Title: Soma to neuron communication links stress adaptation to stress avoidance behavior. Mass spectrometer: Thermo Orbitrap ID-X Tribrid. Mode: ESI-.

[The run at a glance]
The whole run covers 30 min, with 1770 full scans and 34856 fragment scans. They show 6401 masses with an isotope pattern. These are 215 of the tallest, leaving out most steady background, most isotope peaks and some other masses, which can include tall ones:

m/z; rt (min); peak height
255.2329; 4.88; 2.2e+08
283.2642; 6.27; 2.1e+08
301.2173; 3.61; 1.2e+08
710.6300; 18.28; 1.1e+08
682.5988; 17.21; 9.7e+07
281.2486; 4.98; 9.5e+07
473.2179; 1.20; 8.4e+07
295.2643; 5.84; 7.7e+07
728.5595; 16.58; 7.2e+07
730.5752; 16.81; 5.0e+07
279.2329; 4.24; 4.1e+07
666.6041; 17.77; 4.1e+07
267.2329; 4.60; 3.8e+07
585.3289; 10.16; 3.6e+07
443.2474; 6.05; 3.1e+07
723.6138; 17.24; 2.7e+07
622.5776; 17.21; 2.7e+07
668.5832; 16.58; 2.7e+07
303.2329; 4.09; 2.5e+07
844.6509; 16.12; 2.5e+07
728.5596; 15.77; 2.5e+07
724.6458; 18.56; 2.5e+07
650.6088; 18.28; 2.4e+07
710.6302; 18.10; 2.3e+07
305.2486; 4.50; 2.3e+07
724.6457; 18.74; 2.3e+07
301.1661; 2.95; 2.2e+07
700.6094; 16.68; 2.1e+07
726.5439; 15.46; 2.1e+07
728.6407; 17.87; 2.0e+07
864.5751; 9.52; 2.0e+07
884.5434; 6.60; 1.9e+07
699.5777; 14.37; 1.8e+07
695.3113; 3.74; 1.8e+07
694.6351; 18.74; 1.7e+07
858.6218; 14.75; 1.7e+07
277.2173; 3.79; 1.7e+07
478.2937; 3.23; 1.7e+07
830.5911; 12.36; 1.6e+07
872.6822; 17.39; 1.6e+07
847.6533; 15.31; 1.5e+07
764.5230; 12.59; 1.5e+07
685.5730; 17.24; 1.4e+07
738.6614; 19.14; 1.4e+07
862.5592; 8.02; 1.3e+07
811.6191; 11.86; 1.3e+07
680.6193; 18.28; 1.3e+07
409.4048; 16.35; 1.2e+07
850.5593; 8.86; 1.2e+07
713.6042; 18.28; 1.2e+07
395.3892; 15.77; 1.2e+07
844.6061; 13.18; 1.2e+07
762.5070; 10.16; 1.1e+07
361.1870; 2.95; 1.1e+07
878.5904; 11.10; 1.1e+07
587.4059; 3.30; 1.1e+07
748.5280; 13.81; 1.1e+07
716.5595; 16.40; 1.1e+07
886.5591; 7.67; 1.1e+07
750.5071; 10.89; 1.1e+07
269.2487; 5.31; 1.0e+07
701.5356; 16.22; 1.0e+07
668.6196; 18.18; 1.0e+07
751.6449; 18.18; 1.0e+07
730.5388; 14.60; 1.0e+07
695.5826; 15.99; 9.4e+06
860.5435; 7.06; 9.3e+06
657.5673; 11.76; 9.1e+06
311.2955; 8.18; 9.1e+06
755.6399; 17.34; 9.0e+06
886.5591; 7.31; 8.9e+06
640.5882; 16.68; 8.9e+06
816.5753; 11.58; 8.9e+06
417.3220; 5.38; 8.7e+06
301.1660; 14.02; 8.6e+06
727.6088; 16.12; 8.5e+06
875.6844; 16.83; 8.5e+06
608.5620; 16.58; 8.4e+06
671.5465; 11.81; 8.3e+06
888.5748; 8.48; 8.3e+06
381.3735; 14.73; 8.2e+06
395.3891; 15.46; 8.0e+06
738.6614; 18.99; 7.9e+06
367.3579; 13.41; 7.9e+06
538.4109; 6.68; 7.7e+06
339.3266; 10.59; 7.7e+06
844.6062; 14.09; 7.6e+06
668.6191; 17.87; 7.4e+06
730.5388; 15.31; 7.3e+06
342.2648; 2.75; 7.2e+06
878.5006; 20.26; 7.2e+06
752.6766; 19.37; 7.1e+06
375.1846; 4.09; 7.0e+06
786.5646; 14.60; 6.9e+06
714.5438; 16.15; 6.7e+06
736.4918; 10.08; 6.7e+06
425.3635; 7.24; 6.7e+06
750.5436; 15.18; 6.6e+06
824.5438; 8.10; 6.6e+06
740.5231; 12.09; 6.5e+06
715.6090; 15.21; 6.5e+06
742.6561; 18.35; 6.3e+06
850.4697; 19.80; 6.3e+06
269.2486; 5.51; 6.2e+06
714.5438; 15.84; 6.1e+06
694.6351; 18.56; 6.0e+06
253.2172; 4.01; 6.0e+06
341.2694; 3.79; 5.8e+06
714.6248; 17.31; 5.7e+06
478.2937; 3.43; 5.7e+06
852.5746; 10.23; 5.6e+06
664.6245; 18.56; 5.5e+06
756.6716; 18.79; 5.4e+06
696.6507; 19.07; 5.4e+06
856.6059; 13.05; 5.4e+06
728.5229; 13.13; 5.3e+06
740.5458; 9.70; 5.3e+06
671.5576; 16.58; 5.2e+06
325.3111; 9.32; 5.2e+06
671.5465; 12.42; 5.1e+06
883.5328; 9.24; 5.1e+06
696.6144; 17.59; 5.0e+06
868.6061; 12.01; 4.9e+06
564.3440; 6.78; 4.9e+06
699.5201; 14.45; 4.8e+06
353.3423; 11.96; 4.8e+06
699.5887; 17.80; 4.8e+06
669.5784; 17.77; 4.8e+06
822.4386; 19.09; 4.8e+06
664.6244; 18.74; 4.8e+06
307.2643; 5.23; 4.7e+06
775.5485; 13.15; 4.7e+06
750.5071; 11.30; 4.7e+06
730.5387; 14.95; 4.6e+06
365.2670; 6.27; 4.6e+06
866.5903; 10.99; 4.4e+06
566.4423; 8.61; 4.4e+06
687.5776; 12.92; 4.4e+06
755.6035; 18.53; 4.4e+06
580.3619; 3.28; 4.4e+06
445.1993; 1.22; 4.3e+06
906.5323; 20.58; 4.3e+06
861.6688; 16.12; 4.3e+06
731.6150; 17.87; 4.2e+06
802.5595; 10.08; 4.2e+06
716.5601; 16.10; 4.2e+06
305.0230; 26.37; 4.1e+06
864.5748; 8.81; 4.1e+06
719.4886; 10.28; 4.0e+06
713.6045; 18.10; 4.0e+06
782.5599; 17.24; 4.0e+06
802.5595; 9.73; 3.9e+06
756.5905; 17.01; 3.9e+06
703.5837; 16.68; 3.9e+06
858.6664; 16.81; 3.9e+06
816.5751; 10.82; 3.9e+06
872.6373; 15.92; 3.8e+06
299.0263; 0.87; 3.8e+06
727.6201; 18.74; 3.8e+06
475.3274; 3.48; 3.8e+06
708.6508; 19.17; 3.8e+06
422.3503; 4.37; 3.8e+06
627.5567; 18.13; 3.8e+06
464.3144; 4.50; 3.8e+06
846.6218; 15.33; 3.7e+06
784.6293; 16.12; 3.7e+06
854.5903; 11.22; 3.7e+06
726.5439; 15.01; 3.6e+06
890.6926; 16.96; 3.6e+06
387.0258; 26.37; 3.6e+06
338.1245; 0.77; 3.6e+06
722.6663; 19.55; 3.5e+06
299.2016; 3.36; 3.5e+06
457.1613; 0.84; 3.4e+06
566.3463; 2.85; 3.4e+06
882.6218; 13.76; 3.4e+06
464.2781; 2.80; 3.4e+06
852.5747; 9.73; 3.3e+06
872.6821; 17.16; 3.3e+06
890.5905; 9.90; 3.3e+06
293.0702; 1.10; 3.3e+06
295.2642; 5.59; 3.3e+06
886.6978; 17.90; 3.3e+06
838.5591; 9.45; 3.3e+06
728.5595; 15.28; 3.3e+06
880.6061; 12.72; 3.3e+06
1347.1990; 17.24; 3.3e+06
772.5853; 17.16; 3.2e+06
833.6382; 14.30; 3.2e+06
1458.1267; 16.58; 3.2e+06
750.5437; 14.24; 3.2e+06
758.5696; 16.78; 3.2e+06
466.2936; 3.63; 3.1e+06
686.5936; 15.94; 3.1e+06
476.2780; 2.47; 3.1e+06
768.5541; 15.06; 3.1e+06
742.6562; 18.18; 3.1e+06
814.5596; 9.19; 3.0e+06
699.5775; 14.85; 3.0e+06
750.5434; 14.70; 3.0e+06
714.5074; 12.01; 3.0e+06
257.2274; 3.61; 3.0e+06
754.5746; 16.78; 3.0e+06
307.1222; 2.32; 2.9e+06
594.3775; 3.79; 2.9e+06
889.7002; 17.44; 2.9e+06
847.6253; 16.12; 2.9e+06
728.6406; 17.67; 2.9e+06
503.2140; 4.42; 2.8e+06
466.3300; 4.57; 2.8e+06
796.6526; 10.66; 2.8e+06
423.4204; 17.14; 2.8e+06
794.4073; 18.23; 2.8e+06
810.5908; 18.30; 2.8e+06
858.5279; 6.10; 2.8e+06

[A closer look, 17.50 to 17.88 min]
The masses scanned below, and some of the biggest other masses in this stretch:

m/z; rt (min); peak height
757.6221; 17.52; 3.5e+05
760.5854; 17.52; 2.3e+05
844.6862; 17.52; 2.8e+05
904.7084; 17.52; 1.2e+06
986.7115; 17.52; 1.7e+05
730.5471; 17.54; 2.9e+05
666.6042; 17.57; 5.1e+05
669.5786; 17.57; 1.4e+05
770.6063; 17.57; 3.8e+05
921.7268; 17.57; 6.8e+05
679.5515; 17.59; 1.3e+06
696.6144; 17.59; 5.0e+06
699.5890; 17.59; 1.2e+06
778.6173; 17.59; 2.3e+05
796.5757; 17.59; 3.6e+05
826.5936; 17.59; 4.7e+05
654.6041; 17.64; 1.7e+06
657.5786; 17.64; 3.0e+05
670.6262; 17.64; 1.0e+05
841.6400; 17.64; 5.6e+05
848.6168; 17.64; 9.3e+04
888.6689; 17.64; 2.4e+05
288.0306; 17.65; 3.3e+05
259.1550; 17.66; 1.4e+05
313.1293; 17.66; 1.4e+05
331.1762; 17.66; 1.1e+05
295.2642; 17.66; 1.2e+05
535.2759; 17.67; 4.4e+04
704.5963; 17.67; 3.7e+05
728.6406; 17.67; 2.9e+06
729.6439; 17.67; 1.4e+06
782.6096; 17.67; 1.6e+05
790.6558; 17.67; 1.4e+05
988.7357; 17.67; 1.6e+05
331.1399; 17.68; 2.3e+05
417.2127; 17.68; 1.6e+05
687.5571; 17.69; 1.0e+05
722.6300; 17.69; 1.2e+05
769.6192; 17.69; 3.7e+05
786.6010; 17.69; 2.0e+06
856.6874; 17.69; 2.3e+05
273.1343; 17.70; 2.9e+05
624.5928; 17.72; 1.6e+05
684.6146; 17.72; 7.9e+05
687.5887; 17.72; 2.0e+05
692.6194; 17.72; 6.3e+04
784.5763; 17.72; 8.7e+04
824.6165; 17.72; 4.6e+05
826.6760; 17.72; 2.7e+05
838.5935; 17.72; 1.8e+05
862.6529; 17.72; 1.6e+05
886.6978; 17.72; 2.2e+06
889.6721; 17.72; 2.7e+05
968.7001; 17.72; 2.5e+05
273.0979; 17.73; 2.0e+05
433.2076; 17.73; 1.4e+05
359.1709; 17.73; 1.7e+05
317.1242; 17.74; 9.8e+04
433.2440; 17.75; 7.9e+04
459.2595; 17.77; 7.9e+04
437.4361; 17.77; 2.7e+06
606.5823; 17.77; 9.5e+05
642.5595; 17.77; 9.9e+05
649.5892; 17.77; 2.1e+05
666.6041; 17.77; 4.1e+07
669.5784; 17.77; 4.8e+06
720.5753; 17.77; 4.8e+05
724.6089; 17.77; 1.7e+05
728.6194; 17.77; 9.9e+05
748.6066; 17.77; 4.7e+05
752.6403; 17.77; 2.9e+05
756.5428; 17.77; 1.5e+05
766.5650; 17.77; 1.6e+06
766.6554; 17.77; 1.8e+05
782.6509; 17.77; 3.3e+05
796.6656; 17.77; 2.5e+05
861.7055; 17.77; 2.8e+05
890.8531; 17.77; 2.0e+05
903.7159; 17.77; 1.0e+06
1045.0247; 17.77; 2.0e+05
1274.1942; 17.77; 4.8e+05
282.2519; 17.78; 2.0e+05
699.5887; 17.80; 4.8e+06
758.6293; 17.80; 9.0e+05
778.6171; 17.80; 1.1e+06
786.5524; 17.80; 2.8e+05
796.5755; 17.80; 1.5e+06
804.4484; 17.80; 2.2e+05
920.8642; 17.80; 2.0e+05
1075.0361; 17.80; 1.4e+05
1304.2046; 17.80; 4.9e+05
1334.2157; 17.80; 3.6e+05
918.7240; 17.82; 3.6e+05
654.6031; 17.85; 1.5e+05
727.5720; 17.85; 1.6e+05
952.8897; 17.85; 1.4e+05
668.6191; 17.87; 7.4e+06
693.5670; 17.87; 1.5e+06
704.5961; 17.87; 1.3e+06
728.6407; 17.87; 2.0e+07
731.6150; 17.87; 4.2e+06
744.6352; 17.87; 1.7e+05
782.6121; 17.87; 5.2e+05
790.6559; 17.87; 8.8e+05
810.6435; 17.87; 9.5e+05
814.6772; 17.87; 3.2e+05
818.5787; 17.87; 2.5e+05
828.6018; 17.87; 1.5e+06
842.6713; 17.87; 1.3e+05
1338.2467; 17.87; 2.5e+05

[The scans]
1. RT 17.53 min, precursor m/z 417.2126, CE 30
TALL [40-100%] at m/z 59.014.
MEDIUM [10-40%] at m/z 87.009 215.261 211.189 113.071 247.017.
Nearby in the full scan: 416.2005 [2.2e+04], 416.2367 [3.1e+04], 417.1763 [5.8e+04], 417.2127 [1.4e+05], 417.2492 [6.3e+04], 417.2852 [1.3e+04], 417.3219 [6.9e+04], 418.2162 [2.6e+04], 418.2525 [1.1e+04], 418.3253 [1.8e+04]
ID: Best ion formula, uncertain: C20H33O9-. The spectrum may be mixed.
Assigned peaks: 59.014: C2H3O2- | 87.009: C3H3O3-

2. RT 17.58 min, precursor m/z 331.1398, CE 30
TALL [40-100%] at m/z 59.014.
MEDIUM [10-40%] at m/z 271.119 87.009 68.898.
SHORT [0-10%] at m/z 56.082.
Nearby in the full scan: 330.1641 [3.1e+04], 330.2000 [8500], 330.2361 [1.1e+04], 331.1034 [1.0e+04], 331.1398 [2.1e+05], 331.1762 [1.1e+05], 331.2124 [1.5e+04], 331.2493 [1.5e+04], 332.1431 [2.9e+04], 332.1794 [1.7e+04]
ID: Ion formula C15H23O8-; adduct and structure open.
Assigned peaks: 59.014: C2H3O2- | 87.009: C3H3O3- | 271.119: C13H19O6- loss of C2H4O2

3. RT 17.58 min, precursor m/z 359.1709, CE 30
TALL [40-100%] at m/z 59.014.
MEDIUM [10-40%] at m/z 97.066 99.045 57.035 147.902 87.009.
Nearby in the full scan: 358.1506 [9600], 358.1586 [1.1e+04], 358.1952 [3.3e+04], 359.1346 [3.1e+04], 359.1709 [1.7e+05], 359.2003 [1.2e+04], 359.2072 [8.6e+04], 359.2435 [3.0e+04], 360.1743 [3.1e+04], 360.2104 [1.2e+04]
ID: Ion formula C17H27O8-; adduct and structure open.
Assigned peaks: 57.035: C3H5O- | 59.014: C2H3O2- | 87.009: C3H3O3- | 97.066: C6H9O- | 99.045: C5H7O2-

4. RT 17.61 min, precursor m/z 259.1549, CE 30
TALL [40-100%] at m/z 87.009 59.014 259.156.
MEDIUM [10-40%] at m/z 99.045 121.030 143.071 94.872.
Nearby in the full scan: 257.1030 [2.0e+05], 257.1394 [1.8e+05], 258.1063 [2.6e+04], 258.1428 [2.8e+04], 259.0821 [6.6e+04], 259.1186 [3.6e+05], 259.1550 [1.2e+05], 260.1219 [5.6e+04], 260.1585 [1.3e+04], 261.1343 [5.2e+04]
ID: Ion formula C13H23O5-; adduct and structure open.
Assigned peaks: 59.014: C2H3O2- | 87.009: C3H3O3- | 99.045: C5H7O2- | 121.030: C7H5O2- | 143.071: C7H11O3- | 259.156: C13H23O5- precursor

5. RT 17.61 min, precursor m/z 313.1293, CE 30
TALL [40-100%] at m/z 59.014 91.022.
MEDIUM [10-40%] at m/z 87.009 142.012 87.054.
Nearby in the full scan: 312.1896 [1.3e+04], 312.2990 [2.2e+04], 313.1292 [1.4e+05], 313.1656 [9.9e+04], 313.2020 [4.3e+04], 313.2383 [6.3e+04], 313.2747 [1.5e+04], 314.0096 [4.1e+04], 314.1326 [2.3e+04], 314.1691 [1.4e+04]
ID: Ion formula C15H21O7-; adduct and structure open. This ion alone may not settle the call.
Assigned peaks: 59.014: C2H3O2- | 87.009: C3H3O3-

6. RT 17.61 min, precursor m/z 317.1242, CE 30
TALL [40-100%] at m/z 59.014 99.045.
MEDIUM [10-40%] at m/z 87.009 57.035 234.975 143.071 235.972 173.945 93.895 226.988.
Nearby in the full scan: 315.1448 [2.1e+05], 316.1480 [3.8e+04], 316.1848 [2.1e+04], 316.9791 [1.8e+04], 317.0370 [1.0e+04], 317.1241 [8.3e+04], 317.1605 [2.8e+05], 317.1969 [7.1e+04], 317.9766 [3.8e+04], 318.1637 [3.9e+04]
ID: Ion formula C14H21O8-; adduct and structure open. This scan alone may not settle the call. The spectrum may be mixed.
Assigned peaks: 57.035: C3H5O- | 59.014: C2H3O2- | 87.009: C3H3O3- | 99.045: C5H7O2- | 143.071: C7H11O3-

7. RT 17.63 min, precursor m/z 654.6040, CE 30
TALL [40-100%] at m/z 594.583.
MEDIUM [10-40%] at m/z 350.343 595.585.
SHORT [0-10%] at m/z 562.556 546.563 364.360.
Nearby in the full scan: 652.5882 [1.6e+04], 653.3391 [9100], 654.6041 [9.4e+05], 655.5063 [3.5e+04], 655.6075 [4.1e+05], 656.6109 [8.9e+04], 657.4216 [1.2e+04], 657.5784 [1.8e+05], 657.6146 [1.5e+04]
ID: Likely formula C38H77NO3 ([M+CH3COO]-, ion C40H80NO5-). Class: Sphingolipids.
Assigned peaks: 350.343: C23H44NO- | 546.563: C37H72NO- | 562.556: C37H72NO2- loss of C3H8O3 | 594.583: C38H76NO3- loss of C2H4O2

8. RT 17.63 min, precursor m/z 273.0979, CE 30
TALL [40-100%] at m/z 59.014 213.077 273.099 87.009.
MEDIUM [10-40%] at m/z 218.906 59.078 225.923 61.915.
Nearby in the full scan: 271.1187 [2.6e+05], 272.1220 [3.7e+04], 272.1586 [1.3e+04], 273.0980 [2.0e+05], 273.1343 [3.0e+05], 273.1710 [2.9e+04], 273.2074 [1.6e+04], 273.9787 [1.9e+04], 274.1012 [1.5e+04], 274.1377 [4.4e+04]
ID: Ion formula C12H17O7-; adduct and structure open.
Assigned peaks: 59.014: C2H3O2- | 87.009: C3H3O3- | 213.077: C10H13O5- loss of C2H4O2 | 273.099: C12H17O7- precursor

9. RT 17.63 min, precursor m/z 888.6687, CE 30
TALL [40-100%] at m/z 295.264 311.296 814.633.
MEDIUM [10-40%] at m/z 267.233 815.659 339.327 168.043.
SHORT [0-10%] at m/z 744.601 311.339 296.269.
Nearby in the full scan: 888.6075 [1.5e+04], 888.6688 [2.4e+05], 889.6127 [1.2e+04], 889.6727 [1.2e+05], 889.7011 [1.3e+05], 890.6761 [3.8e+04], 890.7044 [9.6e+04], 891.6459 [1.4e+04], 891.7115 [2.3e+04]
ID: Lipid: PC 19:1_20:0 (C47H92NO8P, [M+CH3COO]-).
Assigned peaks: 168.043: C4H11NO4P- | 267.233: C17H31O2- | 295.264: C19H35O2- | 311.296: C20H39O2- | 339.327: C22H43O2- | 814.633: C46H89NO8P- loss of C3H6O2

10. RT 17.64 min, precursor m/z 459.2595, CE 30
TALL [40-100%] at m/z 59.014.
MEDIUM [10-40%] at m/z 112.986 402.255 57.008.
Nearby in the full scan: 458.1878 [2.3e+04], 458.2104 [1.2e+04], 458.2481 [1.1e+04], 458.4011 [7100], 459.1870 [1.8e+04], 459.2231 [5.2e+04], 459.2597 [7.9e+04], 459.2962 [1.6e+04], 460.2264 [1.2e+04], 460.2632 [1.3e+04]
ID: Best ion formula, uncertain: C23H39O9-. This scan alone may not settle the call. The spectrum may be mixed.
Assigned peaks: 59.014: C2H3O2-

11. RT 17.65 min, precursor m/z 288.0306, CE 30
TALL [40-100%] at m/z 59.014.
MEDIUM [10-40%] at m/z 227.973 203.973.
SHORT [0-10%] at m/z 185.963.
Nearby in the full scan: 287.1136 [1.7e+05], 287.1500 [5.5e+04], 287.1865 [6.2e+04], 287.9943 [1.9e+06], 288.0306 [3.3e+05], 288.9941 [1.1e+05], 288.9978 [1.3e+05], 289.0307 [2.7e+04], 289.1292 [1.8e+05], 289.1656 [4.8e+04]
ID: Ranked ion formulas (unconfirmed): C7H15NO7PS- 0.13. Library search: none. The spectrum may be mixed.

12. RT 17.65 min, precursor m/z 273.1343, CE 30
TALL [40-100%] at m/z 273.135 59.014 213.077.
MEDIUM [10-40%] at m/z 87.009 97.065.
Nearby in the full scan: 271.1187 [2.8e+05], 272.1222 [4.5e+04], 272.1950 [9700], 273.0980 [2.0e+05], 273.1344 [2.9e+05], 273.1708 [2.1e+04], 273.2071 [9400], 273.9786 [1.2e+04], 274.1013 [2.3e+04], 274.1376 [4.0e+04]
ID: Ion formula C13H21O6-; adduct and structure open.
Assigned peaks: 59.014: C2H3O2- | 87.009: C3H3O3- | 97.065: C6H9O- | 213.077: C10H13O5- loss of C3H8O | 273.135: C13H21O6- precursor

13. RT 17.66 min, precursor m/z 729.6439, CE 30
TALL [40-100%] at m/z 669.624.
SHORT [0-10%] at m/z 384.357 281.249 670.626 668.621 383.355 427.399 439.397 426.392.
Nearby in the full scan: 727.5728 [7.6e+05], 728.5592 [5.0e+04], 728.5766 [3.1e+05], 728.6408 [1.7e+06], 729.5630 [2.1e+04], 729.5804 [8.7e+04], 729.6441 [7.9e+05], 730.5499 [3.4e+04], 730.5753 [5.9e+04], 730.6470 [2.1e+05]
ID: Ion formula C43H86NO7-; adduct and structure open. The selected precursor is its M+1 isotope peak.

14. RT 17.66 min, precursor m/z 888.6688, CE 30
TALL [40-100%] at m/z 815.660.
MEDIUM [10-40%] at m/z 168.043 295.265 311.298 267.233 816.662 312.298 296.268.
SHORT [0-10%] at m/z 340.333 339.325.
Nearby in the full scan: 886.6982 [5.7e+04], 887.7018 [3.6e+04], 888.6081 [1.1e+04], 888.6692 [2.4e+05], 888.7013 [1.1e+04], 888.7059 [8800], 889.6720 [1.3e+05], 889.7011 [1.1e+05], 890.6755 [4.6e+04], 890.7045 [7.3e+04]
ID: Best ion formula, uncertain: C49H95NO10P-.

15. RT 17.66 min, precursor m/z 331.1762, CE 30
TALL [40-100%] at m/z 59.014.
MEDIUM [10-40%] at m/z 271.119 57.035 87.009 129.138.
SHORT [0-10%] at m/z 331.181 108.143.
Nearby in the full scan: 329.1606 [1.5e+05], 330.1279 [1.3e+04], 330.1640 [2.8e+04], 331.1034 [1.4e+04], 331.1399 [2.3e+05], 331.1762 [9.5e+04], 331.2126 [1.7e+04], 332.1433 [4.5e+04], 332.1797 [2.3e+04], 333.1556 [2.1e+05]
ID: Ion formula C16H27O7-; adduct and structure open.
Assigned peaks: 57.035: C3H5O- | 59.014: C2H3O2- | 87.009: C3H3O3- | 271.119: C13H19O6- loss of C3H8O

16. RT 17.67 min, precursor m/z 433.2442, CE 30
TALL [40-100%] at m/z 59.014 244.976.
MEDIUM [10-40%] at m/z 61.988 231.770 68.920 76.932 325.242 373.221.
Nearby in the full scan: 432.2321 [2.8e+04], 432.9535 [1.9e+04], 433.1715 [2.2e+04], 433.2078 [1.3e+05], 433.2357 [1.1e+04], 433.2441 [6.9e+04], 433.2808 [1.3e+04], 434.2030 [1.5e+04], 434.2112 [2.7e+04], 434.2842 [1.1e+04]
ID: Best ion formula, uncertain: C21H37O9-. This ion alone may not settle the call. Some main peaks are unassigned, so the spectrum may be mixed. The spectrum may be mixed.

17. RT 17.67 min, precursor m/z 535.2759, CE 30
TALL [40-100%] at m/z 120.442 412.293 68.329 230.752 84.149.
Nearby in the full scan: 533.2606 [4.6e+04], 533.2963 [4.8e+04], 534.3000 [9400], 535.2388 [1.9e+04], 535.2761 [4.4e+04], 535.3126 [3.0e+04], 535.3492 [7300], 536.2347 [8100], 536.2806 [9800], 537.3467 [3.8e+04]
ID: Best ion formula, uncertain: C25H43O12-. This ion alone may not settle the call. Some main peaks are unassigned, so the spectrum may be mixed. The spectrum may be mixed.

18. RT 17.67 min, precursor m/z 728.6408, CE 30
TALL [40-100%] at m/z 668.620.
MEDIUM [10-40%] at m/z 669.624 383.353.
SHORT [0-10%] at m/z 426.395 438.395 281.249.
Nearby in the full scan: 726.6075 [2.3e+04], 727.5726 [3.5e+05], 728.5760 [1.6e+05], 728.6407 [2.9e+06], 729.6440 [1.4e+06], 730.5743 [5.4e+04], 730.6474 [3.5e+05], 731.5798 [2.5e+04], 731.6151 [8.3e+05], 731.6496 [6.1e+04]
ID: Likely formula C41H83NO5 ([M+CH3COO]-, ion C43H86NO7-). Class: Sphingolipids.
Assigned peaks: 281.249: C18H33O2- | 383.353: C24H47O3- | 426.395: C26H52NO3- | 438.395: C27H52NO3- | 668.620: C41H82NO5- loss of C2H4O2

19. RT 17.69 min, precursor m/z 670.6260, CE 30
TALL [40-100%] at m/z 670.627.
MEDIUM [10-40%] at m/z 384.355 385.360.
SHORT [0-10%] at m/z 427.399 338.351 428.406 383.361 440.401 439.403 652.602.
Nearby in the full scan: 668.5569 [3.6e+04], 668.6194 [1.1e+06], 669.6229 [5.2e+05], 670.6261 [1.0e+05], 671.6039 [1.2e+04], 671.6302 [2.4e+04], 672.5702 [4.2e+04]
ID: Best ion formula, uncertain: C41H82NO5-. The selected precursor is its M+2 isotope peak.

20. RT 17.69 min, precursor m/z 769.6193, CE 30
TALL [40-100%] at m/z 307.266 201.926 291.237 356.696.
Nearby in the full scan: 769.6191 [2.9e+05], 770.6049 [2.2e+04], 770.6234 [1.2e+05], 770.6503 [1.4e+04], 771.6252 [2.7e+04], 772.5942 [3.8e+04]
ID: Best ion formula, uncertain: C45H85O9-. This ion alone may not settle the call. Some main peaks are unassigned, so the spectrum may be mixed.

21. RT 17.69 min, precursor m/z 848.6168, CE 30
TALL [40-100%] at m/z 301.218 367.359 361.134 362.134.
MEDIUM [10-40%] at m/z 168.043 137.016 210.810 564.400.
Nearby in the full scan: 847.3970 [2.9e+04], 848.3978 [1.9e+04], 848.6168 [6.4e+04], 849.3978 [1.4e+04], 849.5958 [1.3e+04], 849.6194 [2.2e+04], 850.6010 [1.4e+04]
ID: Likely formula C49H88NO8P ([M-H]-, ion C49H87NO8P-).

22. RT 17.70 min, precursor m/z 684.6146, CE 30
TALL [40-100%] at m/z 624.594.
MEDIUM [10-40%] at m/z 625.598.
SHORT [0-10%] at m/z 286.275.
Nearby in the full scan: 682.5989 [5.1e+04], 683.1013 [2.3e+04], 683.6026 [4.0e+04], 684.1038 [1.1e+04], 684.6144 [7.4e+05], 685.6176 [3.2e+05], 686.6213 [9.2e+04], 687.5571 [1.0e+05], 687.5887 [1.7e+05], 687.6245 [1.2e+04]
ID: Tentatively the lipid Cer 39:0;O3 (C39H79NO4, [M+CH3COO]-).
Assigned peaks: 286.275: C17H36NO2- | 624.594: C39H78NO4- loss of C2H4O2

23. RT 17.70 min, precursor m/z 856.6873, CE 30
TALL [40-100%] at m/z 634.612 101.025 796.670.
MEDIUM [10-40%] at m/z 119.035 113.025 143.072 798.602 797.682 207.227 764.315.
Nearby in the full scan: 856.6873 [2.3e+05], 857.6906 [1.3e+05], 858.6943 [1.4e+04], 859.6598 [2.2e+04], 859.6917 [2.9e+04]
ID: Likely formula C47H91NO8 ([M+CH3COO]-, ion C49H94NO10-).

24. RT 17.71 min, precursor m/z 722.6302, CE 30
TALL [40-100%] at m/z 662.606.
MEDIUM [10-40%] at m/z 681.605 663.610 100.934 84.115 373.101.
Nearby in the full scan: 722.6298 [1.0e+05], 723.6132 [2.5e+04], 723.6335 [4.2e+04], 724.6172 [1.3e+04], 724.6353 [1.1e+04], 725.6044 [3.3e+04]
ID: Ion formula C44H84NO6-; adduct and structure open. This scan alone may not settle the call.

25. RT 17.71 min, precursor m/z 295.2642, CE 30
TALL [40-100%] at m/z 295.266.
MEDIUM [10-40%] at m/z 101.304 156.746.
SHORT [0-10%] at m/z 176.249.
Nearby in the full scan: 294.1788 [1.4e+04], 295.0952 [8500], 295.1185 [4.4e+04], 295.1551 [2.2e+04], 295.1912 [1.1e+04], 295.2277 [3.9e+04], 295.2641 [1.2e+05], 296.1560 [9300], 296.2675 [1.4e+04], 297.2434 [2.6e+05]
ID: Ion formula C19H35O2-; adduct and structure open. May be an in-source fragment. The spectrum may be mixed.

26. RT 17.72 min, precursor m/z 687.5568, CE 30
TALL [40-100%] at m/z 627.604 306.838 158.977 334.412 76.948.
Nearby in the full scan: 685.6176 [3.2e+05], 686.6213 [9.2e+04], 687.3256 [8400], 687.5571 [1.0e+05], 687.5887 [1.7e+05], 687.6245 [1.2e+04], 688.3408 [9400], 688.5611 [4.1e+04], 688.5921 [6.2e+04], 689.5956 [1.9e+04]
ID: Reads as inorganic or metal-containing ion. The spectrum may be mixed.

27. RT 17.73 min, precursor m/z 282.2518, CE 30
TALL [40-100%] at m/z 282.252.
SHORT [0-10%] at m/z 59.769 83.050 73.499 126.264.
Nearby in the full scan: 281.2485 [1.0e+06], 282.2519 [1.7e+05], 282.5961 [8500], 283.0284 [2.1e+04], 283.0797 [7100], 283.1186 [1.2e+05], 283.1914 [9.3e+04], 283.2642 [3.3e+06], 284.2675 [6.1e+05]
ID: Best ion formula, uncertain: C18H33O2-. The selected precursor is its M+1 isotope peak.

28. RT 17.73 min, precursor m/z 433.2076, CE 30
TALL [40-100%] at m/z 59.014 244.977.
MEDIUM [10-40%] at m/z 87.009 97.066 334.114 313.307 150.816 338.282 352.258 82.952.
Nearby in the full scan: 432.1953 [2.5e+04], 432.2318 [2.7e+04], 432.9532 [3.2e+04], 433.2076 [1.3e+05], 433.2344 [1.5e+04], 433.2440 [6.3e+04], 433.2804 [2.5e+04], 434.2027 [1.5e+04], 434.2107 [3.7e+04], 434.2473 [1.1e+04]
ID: Ion formula C20H33O10-; adduct and structure open. This scan alone may not settle the call. Some main peaks are unassigned, so the spectrum may be mixed. The spectrum may be mixed.

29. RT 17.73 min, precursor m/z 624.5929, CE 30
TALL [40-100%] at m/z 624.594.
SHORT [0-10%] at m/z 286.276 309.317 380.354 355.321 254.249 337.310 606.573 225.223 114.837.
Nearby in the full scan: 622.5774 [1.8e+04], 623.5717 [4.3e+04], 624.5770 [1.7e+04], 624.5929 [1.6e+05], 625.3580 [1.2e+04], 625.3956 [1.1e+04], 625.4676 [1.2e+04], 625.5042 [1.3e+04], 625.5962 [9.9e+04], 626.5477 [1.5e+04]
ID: Elutes with scan 22, and together they fit one molecule, C39H79NO4, as [M+CH3COO]- there and [M-H]- here. So this ion is probably C39H78NO4-.
Assigned peaks: 225.223: C15H29O- | 254.249: C16H32NO- | 286.276: C17H36NO2- | 309.317: C21H41O- | 355.321: C22H43O3- | 380.354: C24H46NO2- | 624.594: C39H78NO4- precursor

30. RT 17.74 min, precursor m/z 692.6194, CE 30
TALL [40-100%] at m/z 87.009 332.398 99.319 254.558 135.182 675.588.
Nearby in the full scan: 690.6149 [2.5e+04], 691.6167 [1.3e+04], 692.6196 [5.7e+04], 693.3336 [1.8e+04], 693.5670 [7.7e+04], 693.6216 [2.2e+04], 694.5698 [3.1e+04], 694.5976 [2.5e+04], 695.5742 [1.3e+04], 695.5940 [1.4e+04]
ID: Ion formula C43H82NO5-; adduct and structure open. This scan alone may not settle the call. Some main peaks are unassigned, so the spectrum may be mixed.

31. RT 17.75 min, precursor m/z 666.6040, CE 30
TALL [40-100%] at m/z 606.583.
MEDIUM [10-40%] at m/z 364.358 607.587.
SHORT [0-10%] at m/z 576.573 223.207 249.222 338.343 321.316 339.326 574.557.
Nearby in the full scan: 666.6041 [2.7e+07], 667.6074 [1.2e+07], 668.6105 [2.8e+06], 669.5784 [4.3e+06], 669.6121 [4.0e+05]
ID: Likely formula C39H77NO3 ([M+CH3COO]-, ion C41H80NO5-). Class: Sphingolipids.
Assigned peaks: 223.207: C15H27O- | 249.222: C17H29O- | 321.316: C22H41O- | 338.343: C22H44NO- | 339.326: C22H43O2- | 364.358: C24H46NO- | 574.557: C38H72NO2- loss of C3H8O3 | 576.573: C38H74NO2- loss of C3H6O3 | 606.583: C39H76NO3- loss of C2H4O2

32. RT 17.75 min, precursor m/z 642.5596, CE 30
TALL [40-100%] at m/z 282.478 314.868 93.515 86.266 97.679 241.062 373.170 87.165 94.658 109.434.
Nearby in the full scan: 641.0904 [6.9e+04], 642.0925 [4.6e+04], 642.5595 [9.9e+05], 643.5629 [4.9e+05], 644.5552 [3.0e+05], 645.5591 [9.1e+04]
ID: Comes out with scan 31, and the two masses fit one molecule, C39H77NO3, as [M+CH3COO]- there and [M+Cl]- here. The ion is then C39H77ClNO3-.

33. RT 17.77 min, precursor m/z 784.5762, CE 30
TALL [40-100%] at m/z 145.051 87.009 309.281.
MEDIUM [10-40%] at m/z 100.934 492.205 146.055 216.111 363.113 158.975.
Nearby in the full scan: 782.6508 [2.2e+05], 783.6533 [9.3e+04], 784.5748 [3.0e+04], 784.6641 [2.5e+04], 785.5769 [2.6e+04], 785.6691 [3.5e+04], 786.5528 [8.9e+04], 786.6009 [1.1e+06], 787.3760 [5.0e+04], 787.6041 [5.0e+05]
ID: Formula: undetermined. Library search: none.

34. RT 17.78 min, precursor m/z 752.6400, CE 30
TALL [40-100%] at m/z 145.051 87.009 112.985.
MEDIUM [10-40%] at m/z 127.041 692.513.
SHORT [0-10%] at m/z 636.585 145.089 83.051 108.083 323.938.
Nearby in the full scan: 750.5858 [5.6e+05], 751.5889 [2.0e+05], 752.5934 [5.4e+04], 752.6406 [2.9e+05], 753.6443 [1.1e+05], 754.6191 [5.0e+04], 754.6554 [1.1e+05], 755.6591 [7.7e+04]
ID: Formula: undetermined. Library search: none.

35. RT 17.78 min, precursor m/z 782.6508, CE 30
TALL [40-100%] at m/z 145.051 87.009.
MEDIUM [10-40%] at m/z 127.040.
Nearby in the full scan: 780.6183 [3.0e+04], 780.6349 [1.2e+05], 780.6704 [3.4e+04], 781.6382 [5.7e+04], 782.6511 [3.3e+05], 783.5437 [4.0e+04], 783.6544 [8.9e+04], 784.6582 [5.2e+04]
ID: Formula: undetermined. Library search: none.

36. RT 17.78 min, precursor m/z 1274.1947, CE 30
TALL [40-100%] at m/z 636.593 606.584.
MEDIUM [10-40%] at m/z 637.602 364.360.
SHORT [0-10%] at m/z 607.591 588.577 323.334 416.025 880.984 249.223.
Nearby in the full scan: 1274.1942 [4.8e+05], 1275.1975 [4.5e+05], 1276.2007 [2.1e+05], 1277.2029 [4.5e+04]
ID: Best ion formula, uncertain: C80H157N2O8-. Some main peaks are unassigned, so the spectrum may be mixed.

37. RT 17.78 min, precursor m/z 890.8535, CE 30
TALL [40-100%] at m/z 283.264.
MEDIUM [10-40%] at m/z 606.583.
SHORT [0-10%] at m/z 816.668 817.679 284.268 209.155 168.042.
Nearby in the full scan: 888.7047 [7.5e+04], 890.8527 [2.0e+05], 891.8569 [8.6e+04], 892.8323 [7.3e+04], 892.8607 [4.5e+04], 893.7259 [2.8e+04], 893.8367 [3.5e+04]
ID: Best ion formula, uncertain: C57H112NO5-.
Assigned peaks: 209.155: C13H21O2- | 283.264: C18H35O2- | 606.583: C39H76NO3-

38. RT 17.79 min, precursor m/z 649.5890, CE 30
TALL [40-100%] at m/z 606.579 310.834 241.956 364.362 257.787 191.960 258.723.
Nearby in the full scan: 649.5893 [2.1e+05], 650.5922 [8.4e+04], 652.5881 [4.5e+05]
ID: Reads as inorganic or metal-containing ion.

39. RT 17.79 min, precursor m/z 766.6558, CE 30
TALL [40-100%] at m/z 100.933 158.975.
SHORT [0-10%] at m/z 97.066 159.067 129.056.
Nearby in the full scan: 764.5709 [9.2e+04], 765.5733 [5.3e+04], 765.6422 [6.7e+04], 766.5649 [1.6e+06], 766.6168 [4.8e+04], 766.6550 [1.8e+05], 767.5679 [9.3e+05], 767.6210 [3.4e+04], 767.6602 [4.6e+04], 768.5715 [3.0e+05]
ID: Best ion formula, uncertain: C46H88NO7-. This ion alone may not settle the call. Some main peaks are unassigned, so the spectrum may be mixed. The spectrum may be mixed.

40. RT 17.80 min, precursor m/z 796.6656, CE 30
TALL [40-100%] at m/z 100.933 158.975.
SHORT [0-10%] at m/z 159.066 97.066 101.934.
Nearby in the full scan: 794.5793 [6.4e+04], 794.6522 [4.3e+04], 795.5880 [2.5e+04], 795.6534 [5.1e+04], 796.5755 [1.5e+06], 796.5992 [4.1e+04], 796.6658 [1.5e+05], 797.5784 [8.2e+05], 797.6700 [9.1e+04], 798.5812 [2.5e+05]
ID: Formula: undetermined. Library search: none. The spectrum may be mixed.

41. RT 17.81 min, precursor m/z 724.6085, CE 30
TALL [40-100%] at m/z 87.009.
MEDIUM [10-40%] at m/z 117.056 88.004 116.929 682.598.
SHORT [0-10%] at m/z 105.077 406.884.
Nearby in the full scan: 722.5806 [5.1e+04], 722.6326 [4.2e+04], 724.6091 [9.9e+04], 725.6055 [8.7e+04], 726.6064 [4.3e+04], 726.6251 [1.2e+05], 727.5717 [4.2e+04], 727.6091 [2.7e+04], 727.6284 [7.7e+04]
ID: Neutral losses: C2H2O to 682.598. Ranked ion formulas (unconfirmed): C43H82NO7- 0.88. Top candidate: [M+CH3COO]- of C41H79NO5. Assuming C43H82NO7-: fragment formulas: 682.598 C41H80NO6-, 117.056 C5H9O3-, 88.004 C2H2NO3-, 87.009 C3H3O3-. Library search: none.

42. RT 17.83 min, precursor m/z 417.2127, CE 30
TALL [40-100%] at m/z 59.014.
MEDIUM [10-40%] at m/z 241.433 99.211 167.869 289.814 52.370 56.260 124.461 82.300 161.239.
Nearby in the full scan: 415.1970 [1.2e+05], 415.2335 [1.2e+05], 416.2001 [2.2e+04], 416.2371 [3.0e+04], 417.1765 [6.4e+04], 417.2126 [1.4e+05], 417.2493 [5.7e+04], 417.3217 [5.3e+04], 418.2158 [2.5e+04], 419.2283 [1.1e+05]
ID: Best ion formula, uncertain: C20H33O9-. Some main peaks are unassigned, so the spectrum may be mixed. The spectrum may be mixed.

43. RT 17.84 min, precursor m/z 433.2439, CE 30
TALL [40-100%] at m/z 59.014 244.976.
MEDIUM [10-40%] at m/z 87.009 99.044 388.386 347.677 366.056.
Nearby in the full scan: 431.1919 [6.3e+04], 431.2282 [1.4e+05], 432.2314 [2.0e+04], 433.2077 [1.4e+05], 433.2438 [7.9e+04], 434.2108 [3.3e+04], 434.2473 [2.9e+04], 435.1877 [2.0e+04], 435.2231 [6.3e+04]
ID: Best ion formula, uncertain: C21H37O9-. This ion alone may not settle the call. The spectrum may be mixed.
Assigned peaks: 59.014: C2H3O2- | 87.009: C3H3O3- | 99.044: C5H7O2-

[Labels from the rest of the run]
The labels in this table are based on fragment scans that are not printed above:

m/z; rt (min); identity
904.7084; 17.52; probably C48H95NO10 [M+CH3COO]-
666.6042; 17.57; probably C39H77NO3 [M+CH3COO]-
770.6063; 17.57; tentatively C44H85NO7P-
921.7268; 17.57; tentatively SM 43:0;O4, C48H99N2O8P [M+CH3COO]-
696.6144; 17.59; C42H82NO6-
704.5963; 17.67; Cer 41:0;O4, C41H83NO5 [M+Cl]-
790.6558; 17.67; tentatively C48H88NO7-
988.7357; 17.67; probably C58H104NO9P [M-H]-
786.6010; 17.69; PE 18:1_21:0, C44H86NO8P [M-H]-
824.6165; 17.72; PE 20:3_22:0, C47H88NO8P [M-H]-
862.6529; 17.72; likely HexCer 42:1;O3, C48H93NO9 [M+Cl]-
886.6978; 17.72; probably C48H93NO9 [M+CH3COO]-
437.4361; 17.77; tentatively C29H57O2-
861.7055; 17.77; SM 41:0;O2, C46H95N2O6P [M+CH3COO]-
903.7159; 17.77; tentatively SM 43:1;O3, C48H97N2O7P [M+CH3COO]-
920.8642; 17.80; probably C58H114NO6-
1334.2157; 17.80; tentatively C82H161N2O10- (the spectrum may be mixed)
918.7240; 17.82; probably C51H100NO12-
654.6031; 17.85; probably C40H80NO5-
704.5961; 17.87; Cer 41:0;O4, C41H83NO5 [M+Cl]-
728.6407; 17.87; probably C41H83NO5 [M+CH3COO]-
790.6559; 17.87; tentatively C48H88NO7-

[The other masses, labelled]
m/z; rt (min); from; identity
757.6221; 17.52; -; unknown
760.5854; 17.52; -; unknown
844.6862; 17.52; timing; probably [M-H]- of the molecule that gives 904.7084 (C48H95NO10)
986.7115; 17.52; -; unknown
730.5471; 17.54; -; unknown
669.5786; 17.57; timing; probably [M+NO3]- of the molecule that gives 666.6042 (C39H77NO3)
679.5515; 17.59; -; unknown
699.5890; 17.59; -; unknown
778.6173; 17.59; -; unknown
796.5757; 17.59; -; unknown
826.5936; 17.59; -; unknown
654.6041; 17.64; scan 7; probably C38H77NO3 [M+CH3COO]-
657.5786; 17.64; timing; probably [M+NO3]- of the molecule that gives 654.6041 (C38H77NO3)
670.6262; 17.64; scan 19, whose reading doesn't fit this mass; unknown
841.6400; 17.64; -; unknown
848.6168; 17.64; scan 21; probably C49H88NO8P [M-H]-
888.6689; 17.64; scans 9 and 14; PC 19:1_20:0, C47H92NO8P [M+CH3COO]-
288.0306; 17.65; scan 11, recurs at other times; unknown (perhaps background, or a peak's tail)
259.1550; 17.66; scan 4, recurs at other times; C13H23O5- (perhaps background, or a peak's tail)
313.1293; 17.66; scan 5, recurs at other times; probably C15H21O7- (perhaps background, or a peak's tail)
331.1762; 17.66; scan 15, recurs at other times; C16H27O7- (perhaps background, or a peak's tail)
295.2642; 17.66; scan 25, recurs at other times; probably C19H35O2- (the spectrum may be mixed) (perhaps background, or a peak's tail)
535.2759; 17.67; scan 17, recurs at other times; tentatively C25H43O12- (the spectrum may be mixed) (perhaps background, or a peak's tail)
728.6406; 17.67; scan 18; probably C41H83NO5 [M+CH3COO]-
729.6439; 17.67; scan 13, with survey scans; probably an isotope peak of 728.6406
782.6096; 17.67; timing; probably [M+CF3COO]- of the molecule that gives 704.5963 (Cer 41:0;O4)
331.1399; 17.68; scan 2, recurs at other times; C15H23O8- (perhaps background, or a peak's tail)
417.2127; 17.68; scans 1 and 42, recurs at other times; tentatively C20H33O9- (the spectrum may be mixed) (perhaps background, or a peak's tail)
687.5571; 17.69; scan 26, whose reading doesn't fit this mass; unknown
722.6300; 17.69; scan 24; probably C44H84NO6-
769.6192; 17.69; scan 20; tentatively C45H85O9- (the spectrum may be mixed)
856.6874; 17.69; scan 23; probably C47H91NO8 [M+CH3COO]-
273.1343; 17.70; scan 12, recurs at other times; C13H21O6- (perhaps background, or a peak's tail)
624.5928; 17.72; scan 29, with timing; probably [M-H]- of the molecule that gives 684.6146 (tentatively Cer 39:0;O3)
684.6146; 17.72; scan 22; tentatively Cer 39:0;O3, C39H79NO4 [M+CH3COO]-
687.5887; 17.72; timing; probably [M+NO3]- of the molecule that gives 684.6146 (tentatively Cer 39:0;O3)
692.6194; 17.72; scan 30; probably C43H82NO5- (the spectrum may be mixed)
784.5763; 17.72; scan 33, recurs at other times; unknown (perhaps background, or a peak's tail)
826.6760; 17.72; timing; probably [M-H]- of the molecule that gives 862.6529 (likely HexCer 42:1;O3)
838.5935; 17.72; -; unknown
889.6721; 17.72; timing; probably [M+NO3]- of the molecule that gives 862.6529 (likely HexCer 42:1;O3)
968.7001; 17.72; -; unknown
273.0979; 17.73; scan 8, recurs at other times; C12H17O7- (perhaps background, or a peak's tail)
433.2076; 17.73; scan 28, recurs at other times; probably C20H33O10- (the spectrum may be mixed) (perhaps background, or a peak's tail)
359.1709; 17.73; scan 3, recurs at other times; C17H27O8- (perhaps background, or a peak's tail)
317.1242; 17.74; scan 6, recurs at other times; probably C14H21O8- (the spectrum may be mixed) (perhaps background, or a peak's tail)
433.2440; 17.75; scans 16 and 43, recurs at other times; tentatively C21H37O9- (the spectrum may be mixed) (perhaps background, or a peak's tail)
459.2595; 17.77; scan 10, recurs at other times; tentatively C23H39O9- (the spectrum may be mixed) (perhaps background, or a peak's tail)
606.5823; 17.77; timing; probably [M-H]- of the molecule that gives 666.6041 (C39H77NO3)
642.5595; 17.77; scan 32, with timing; probably [M+Cl]- of the molecule that gives 666.6041 (C39H77NO3)
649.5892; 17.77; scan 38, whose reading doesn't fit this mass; unknown
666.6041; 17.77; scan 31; probably C39H77NO3 [M+CH3COO]-
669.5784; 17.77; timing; probably [M+NO3]- of the molecule that gives 666.6041 (C39H77NO3)
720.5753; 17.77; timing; probably [M+CF3COO]- of the molecule that gives 666.6041 (C39H77NO3)
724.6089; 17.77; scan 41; unknown
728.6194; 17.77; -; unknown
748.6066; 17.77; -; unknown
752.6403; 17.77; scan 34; unknown
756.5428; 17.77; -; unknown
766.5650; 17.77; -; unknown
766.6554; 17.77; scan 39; tentatively C46H88NO7- (the spectrum may be mixed)
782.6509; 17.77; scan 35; unknown
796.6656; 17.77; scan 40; unknown
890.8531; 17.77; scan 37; tentatively C57H112NO5-
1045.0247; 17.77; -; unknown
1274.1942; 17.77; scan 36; tentatively C80H157N2O8- (the spectrum may be mixed)
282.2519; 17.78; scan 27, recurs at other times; perhaps an isotope peak of C18H33O2- (perhaps background, or a peak's tail)
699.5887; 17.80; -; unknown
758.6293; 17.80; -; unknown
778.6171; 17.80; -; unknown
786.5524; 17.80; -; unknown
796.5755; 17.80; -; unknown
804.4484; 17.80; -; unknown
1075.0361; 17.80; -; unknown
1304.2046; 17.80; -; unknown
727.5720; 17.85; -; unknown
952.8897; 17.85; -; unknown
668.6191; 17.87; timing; probably [M-H]- of the molecule that gives 704.5961 (Cer 41:0;O4)
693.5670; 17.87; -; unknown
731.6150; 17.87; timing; probably [M+NO3]- of the molecule that gives 704.5961 (Cer 41:0;O4)
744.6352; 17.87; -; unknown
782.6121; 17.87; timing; probably [M+CF3COO]- of the molecule that gives 704.5961 (Cer 41:0;O4)
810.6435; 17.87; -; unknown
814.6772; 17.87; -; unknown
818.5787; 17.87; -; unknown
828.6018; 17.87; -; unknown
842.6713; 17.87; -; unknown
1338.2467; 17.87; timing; probably [2M-H]- of the molecule that gives 704.5961 (Cer 41:0;O4)

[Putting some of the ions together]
- At 17.52 min, 2 masses probably come from one molecule, C48H95NO10: 904.7084 [M+CH3COO]- and 844.6862 [M-H]-.
- At 17.57 min, 2 masses probably come from one molecule, C39H77NO3: 666.6042 [M+CH3COO]- and 669.5786 [M+NO3]-.
- At 17.64 min, 2 masses probably come from one molecule, C38H77NO3: 654.6041 [M+CH3COO]- and 657.5786 [M+NO3]-.
- At 17.67 min, 2 masses probably come from one molecule, Cer 41:0;O4 (C41H83NO5): 704.5963 [M+Cl]- and 782.6096 [M+CF3COO]-.
- At 17.72 min, 3 masses probably come from one molecule, likely HexCer 42:1;O3 (C48H93NO9): 862.6529 [M+Cl]-, 826.6760 [M-H]- and 889.6721 [M+NO3]-.
- At 17.72 min, 3 masses probably come from one molecule, tentatively Cer 39:0;O3 (C39H79NO4): 684.6146 [M+CH3COO]-, 624.5928 [M-H]- and 687.5887 [M+NO3]-.
- At 17.77 min, 5 masses probably come from one molecule, C39H77NO3: 666.6041 [M+CH3COO]-, 606.5823 [M-H]-, 642.5595 [M+Cl]-, 669.5784 [M+NO3]- and 720.5753 [M+CF3COO]-.
- At 17.87 min, 5 masses probably come from one molecule, Cer 41:0;O4 (C41H83NO5): 704.5961 [M+Cl]-, 668.6191 [M-H]-, 731.6150 [M+NO3]-, 782.6121 [M+CF3COO]- and 1338.2467 [2M-H]-.